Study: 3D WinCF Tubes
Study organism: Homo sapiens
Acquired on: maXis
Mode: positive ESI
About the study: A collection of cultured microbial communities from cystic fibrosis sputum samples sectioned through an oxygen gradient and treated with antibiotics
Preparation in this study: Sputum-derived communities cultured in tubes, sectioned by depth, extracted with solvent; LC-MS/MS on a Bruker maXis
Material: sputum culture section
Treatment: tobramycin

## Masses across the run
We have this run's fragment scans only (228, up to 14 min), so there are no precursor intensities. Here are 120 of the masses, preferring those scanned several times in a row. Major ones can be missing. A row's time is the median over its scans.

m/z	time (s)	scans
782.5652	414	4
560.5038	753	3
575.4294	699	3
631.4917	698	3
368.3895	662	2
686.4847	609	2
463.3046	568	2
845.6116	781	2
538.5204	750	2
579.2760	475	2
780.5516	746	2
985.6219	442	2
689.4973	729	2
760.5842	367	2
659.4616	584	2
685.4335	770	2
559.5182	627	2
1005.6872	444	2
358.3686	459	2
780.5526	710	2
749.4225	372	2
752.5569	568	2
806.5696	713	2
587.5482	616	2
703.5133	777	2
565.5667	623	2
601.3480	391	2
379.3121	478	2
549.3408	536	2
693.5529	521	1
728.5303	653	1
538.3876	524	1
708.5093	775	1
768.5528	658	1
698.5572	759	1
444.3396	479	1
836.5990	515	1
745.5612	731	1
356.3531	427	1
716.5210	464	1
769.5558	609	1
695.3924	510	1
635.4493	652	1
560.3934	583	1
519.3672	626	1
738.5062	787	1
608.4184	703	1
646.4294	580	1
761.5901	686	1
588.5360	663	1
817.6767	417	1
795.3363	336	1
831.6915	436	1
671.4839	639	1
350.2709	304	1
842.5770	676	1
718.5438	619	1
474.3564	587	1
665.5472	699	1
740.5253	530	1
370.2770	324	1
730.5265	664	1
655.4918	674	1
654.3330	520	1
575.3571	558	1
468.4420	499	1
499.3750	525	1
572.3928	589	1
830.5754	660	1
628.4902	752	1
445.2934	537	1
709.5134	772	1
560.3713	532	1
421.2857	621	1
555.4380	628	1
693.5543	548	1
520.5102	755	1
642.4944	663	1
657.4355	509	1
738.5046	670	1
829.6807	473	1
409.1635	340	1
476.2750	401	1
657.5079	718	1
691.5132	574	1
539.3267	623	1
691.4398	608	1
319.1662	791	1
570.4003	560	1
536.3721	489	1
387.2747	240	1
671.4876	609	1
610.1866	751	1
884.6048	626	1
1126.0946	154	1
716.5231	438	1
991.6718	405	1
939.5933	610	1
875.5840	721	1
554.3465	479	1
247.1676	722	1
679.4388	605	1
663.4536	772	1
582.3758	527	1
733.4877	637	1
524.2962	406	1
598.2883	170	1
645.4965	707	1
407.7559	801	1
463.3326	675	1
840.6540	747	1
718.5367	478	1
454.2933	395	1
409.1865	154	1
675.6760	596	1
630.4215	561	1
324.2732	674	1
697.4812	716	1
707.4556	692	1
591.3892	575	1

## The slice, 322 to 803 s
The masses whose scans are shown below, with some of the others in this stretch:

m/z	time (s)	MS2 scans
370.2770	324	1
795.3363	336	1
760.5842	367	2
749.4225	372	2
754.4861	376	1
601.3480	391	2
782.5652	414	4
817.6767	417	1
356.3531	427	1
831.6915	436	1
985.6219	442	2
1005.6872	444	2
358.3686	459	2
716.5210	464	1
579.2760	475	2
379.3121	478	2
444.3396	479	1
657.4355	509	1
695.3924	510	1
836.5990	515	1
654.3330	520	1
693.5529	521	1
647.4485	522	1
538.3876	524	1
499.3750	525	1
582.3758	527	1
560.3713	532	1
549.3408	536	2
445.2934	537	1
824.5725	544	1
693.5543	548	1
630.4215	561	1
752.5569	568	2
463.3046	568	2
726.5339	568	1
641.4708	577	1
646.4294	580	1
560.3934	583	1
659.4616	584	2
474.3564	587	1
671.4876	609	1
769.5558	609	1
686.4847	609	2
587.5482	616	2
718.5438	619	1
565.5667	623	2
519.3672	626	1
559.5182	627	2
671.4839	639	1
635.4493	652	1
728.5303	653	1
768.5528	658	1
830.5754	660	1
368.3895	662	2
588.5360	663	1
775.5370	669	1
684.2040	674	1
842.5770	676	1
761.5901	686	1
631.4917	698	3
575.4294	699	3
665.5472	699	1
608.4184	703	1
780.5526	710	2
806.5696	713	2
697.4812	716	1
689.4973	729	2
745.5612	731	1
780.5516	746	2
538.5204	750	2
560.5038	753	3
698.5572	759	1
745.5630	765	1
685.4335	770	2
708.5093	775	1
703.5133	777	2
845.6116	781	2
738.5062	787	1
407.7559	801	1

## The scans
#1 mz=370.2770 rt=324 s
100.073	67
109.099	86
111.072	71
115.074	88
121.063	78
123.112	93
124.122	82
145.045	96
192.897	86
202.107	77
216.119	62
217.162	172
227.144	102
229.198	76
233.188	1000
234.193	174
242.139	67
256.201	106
Ion formula probably C24H36NO2+. This scan alone may not settle the call. Estimated probability 0.77.
Annotated peaks: 115.074 C6H11O2+; 233.188 C16H25O+

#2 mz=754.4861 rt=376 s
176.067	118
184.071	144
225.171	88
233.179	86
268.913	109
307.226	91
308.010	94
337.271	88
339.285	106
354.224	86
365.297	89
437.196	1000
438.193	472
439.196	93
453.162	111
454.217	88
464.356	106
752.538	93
No confident formula. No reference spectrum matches.

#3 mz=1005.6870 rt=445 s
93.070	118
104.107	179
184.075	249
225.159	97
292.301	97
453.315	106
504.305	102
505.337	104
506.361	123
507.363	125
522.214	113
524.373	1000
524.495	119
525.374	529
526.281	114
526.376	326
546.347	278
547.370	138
By mass alone: 104.107 C5H14NO+, 93.070 C7H9+. No confident formula. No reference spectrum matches.

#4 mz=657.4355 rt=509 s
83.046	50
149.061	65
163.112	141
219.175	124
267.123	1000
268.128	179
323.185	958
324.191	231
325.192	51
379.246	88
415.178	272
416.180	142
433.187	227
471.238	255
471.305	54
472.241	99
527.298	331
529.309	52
Tentatively CC(C)(C)c1cc(CCC(=O)OCC(CO)(CO)COC(=O)CCc2cc(C(C)(C)C)c(O)c(C(C)(C)C)c2)cc(C(C)(C)C)c1O (C39H60O8, [M+H]+). Estimated probability 0.63.
Ranked candidates for C39H60O8 [M+H]+: CC(C)(C)c1cc(CCC(=O)OCC(CO)(CO)COC(=O)CCc2cc(C(C)(C)C)c(O)c(C(C)(C)C)c2)cc(C(C)(C)C)c1O (63%); CC(C)(C)c1cc(CCC(=O)OCC(C)(COC(=O)CCc2cc(C(C)(C)C)c(O)c(C(C)(C)C)c2)C(O)O)cc(C(C)(C)C)c1O (7%); not listed (30%)
Annotated peaks: 163.112 C11H15O+; 219.175 C15H23O+; 267.123 C14H19O5+; 323.185 C18H27O5+; 379.246 C22H35O5+; 433.187 C23H29O8+; 471.238 C27H35O7+; 471.305 C29H43O5+; 527.298 C31H43O7+

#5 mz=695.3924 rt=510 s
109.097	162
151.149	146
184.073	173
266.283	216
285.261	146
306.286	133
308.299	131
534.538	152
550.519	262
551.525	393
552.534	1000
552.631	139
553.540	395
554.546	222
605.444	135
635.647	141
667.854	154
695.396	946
Elutes with scan 4, and together they fit one molecule, C39H60O8, as [M+H]+ there and [M+K]+ here. That would make the ion C39H60KO8+.

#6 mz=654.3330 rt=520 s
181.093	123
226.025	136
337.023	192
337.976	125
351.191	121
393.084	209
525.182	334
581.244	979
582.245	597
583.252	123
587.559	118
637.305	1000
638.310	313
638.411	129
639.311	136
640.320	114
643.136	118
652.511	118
Ion formula probably C33H54NO8P2+. The call may need more than this one scan. Estimated probability 0.66.
Ranked candidates for C33H50O8P2 [M+NH4]+: CC(C)(C)c1ccc(OP2(=O)OCC3(CO2)COP(=O)(Oc2ccc(C(C)(C)C)cc2C(C)(C)C)OC3)c(C(C)(C)C)c1 (34%); not listed (66%)
Annotated peaks: 393.084 C15H23O8P2+; 525.182 C25H35O8P2+; 581.244 C29H43O8P2+; 583.252 C29H45O8P2+; 637.305 C33H51O8P2+; 640.320 C32H52NO8P2+

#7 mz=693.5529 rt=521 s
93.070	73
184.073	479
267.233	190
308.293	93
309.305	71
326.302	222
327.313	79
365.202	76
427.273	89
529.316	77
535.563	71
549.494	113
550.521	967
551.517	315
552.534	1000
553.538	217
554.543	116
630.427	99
The ion is C37H78N2O7P+. This scan alone may not settle the call. Estimated probability 0.93.
Annotated peaks: 93.070 C7H9+; 308.293 C20H38NO+; 326.302 C20H40NO2+; 550.521 C35H68NO3+; 552.534 C35H70NO3+

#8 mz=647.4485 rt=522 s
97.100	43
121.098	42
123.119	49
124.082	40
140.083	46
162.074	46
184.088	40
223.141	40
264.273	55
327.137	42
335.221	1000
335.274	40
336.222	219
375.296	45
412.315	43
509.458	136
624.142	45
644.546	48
Ion formula probably C36H64NaO8+. Estimated probability 0.60.
Annotated peaks: 97.100 C7H13+; 335.274 C25H35+; 509.458 C32H61O4+

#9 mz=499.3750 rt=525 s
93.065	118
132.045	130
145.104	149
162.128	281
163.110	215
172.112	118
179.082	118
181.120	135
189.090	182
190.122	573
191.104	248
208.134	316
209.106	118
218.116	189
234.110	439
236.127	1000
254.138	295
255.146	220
By mass alone: 172.112 C12H14N+, 162.128 C11H16N+. Ranked ion formulas (unconfirmed): C27H51N2O6+, score 0.16. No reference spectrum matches.

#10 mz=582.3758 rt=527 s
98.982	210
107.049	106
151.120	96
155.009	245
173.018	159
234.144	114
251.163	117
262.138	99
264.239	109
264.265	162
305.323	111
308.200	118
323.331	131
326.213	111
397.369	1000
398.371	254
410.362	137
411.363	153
A weak lead: LPS 22:0, C28H56NO9P, [M+H]+. Estimated probability 0.58.
Annotated peaks: 107.049 C7H7O+; 155.009 C3H8O5P+; 251.163 C15H23O3+; 323.331 C22H43O+; 397.369 C25H49O3+; 410.362 C25H48NO3+

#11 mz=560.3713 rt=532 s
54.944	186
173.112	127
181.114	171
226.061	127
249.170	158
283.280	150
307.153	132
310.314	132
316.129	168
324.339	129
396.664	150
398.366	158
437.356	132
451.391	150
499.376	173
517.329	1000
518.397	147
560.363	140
A weak lead: LPE 22:0, C27H56NO7P, [M+Na]+. This scan alone may not settle the call. Estimated probability 0.58.
Annotated peaks: 316.129 C12H24NNaO5P+; 437.356 C25H50NaO4+; 451.391 C25H56O4P+; 517.329 C25H51NaO7P+; 560.363 C27H56NNaO7P+ precursor

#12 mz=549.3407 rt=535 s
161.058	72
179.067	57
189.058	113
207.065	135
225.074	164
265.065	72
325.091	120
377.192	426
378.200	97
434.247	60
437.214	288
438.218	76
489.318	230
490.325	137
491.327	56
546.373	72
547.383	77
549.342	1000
Likely formula C29H50O8 ([M+Na]+, ion C29H50NaO8+). This scan alone may not settle the call. Estimated probability 0.88.
Annotated peaks: 161.058 C8H10NaO2+; 179.067 C8H12NaO3+; 207.065 C11H11O4+; 325.091 C13H18NaO8+; 377.192 C19H30NaO6+; 437.214 C21H34NaO8+; 489.318 C27H46NaO6+; 549.342 C29H50NaO8+ precursor

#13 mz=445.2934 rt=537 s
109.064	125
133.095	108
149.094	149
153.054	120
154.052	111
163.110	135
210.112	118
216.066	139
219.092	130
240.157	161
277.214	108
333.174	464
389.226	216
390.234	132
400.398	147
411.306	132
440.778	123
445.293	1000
Ion formula probably C25H42NaO5+. Another ion of the same compound would help confirm this.

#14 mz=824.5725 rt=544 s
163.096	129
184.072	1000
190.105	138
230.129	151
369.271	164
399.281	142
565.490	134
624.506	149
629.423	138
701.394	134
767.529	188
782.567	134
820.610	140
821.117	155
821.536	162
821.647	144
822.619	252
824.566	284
Ion formula probably C46H83NO9P+. This scan alone may not settle the call.

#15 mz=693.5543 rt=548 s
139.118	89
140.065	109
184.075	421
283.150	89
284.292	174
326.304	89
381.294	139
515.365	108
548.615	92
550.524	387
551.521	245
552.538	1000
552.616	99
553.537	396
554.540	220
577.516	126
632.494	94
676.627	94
Mass differences fit C2H8NO4P to 552.538. Ranked ion formulas (unconfirmed): C37H78N2O7P+, score 0.08. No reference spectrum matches.

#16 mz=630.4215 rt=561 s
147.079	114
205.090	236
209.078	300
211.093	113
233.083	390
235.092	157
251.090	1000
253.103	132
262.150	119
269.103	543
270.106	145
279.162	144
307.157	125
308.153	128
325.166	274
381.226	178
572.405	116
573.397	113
Ion formula probably C33H60NO10+. This scan alone may not settle the call. Estimated probability 0.75.
Annotated peaks: 147.079 C10H11O+; 251.090 C13H15O5+; 269.103 C13H17O6+; 381.226 C21H33O6+; 573.397 C31H57O9+

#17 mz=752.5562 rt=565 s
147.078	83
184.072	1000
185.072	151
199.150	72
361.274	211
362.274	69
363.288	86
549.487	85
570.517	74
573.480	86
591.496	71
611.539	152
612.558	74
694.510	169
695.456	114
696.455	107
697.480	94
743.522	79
Ion formula probably C43H79NO7P+. Estimated probability 0.65.
Annotated peaks: 361.274 C23H37O3+; 363.288 C23H39O3+; 549.487 C35H65O4+; 611.539 C41H71O3+; 694.510 C40H73NO6P+

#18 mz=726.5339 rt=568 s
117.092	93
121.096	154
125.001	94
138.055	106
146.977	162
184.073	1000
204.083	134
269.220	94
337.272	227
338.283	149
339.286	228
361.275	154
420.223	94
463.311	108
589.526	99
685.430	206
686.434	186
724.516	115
By mass alone: 138.055 C7H8NO2+, 121.096 C4H13N2O2+, 117.092 C6H13O2+. No confident formula. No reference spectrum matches.

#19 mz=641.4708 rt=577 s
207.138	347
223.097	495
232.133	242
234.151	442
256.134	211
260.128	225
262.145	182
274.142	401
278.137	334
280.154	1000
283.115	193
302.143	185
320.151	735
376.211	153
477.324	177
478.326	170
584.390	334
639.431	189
No confident formula. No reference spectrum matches.

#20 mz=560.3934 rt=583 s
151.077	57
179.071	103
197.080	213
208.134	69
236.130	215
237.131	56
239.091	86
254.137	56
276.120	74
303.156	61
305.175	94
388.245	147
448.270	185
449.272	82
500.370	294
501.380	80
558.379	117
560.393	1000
Likely formula C31H55NO6 ([M+Na]+, ion C31H55NNaO6+). This scan alone may not settle the call. Estimated probability 0.77.
Annotated peaks: 179.071 C10H11O3+; 197.080 C10H13O4+; 208.134 C12H18NO2+; 239.091 C12H15O5+; 305.175 C18H25O4+; 388.245 C21H35NNaO4+; 500.370 C29H51NNaO4+; 560.393 C31H55NNaO6+ precursor

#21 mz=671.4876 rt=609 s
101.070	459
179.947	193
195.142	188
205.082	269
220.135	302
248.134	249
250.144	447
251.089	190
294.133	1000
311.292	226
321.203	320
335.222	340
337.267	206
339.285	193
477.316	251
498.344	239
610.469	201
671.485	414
By mass alone: 101.070 C4H9N2O+. No confident formula. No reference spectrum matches.

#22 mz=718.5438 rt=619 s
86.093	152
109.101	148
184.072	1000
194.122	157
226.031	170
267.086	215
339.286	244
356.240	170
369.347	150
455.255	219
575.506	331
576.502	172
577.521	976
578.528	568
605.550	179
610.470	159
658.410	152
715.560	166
Ion formula probably C39H77NO8P+. This scan alone may not settle the call. Estimated probability 0.88.
Annotated peaks: 109.101 C8H13+; 339.286 C21H39O3+; 356.240 C19H34NO5+; 575.506 C37H67O4+; 577.521 C37H69O4+; 578.528 C33H73NO4P+

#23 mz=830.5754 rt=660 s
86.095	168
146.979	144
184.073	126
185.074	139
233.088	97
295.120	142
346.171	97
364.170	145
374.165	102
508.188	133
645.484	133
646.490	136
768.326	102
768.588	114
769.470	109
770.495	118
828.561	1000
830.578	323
By mass alone: 86.095 C5H12N+. No confident formula. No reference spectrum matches.

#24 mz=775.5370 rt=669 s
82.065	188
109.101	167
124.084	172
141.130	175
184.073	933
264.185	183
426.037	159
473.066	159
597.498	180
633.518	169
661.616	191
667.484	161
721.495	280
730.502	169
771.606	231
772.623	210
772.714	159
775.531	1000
By mass alone: 109.101 C8H13+, 82.065 C5H8N+. No confident formula. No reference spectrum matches.

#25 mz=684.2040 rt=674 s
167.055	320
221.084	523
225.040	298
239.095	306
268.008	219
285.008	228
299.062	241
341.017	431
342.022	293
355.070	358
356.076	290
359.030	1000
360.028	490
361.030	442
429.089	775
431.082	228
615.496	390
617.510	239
Likely siloxane background ion. This scan alone may not settle the call. Estimated probability 0.93.

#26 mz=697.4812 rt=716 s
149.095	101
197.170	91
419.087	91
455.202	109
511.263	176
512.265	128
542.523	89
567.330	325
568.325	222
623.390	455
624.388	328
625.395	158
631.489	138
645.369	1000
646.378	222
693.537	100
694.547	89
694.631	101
Ion formula probably C37H71NaO8P+. Another ion of the same compound would help confirm this. Much of the strong signal is not assigned to this ion.

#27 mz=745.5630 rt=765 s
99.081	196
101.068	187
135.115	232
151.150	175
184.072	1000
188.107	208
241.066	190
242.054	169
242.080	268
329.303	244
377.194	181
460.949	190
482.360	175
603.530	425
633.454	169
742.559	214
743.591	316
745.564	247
By mass alone: 99.081 C6H11O+. No confident formula. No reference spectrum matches.

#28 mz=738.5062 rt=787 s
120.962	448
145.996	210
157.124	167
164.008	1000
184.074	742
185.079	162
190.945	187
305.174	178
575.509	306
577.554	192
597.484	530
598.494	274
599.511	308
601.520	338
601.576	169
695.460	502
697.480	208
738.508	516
Ion formula probably C39H74NNaO8P+. Another ion of the same compound would help confirm this. Estimated probability 0.88.
Annotated peaks: 164.008 C2H8NNaO4P+; 305.174 C18H25O4+; 695.460 C37H69NaO8P+; 738.508 C39H74NNaO8P+ precursor

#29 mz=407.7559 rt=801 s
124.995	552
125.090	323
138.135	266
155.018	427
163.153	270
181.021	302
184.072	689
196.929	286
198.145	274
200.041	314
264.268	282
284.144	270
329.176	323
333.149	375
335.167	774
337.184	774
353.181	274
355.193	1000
By mass alone: 163.153 C6H19N4O+. No confident formula. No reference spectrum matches.

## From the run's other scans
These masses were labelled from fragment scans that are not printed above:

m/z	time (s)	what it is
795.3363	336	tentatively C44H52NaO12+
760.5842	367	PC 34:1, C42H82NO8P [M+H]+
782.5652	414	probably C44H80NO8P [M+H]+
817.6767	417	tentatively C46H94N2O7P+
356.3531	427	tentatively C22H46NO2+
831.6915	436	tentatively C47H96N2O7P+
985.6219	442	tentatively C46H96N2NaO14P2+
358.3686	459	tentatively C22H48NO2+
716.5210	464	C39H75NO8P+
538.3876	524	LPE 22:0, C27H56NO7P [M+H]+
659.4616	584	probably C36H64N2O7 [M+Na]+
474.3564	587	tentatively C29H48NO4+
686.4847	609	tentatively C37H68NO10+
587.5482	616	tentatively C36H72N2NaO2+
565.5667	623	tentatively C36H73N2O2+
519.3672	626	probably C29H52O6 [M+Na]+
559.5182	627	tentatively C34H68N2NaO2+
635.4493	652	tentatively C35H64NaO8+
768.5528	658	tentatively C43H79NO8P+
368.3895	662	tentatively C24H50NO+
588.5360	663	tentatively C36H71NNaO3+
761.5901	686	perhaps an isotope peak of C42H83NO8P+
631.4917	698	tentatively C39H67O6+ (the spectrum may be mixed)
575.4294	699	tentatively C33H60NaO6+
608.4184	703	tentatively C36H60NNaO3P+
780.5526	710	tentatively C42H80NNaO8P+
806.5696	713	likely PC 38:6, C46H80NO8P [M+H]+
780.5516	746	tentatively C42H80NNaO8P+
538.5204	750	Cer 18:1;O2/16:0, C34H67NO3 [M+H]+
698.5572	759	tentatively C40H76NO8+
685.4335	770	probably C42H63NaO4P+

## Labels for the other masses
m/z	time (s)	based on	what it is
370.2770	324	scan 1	tentatively C24H36NO2+
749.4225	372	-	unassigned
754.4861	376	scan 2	unassigned
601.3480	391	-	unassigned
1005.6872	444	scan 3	unassigned
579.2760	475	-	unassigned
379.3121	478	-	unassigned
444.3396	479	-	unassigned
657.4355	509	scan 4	tentatively CC(C)(C)c1cc(CCC(=O)OCC(CO)(CO)COC(=O)CCc2cc(C(C)(C)C)c(O)c(C(C)(C)C)c2)cc(C(C)(C)C)c1O, C39H60O8 [M+H]+, usually a lab contaminant
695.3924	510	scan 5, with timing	probably [M+K]+ of the molecule that gives 657.4355 (C39H60O8), usually a lab contaminant
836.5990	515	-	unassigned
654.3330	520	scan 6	tentatively C33H54NO8P2+
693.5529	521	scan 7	probably C37H78N2O7P+
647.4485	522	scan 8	tentatively C36H64NaO8+
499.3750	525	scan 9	unassigned
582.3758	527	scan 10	tentatively LPS 22:0, C28H56NO9P [M+H]+
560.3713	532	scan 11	tentatively LPE 22:0, C27H56NO7P [M+Na]+
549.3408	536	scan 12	probably C29H50O8 [M+Na]+
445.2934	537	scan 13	tentatively C25H42NaO5+
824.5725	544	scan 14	tentatively C46H83NO9P+
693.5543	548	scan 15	unassigned
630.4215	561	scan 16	tentatively C33H60NO10+
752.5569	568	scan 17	tentatively C43H79NO7P+
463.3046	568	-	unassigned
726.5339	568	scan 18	unassigned
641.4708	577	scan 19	unassigned
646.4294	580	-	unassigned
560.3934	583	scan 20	probably C31H55NO6 [M+Na]+
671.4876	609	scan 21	unassigned
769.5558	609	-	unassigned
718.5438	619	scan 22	tentatively C39H77NO8P+
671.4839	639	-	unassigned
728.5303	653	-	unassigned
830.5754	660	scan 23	unassigned
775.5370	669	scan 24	unassigned
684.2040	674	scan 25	probably a siloxane background ion
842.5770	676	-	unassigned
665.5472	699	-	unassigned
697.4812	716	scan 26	tentatively C37H71NaO8P+ (the spectrum may be mixed)
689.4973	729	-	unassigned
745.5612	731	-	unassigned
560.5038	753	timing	probably [M+Na]+ of the molecule that gives 538.5204 (Cer 18:1;O2/16:0)
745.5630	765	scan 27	unassigned
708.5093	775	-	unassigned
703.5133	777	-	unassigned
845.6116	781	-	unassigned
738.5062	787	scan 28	tentatively C39H74NNaO8P+
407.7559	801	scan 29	unassigned

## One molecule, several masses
- At 509 s, 2 masses probably come from one molecule, tentatively CC(C)(C)c1cc(CCC(=O)OCC(CO)(CO)COC(=O)CCc2cc(C(C)(C)C)c(O)c(C(C)(C)C)c2)cc(C(C)(C)C)c1O (C39H60O8), usually a lab contaminant: 657.4355 [M+H]+ and 695.3924 [M+K]+.
- At 750 s, 2 masses probably come from one molecule, Cer 18:1;O2/16:0 (C34H67NO3): 538.5204 [M+H]+ and 560.5038 [M+Na]+.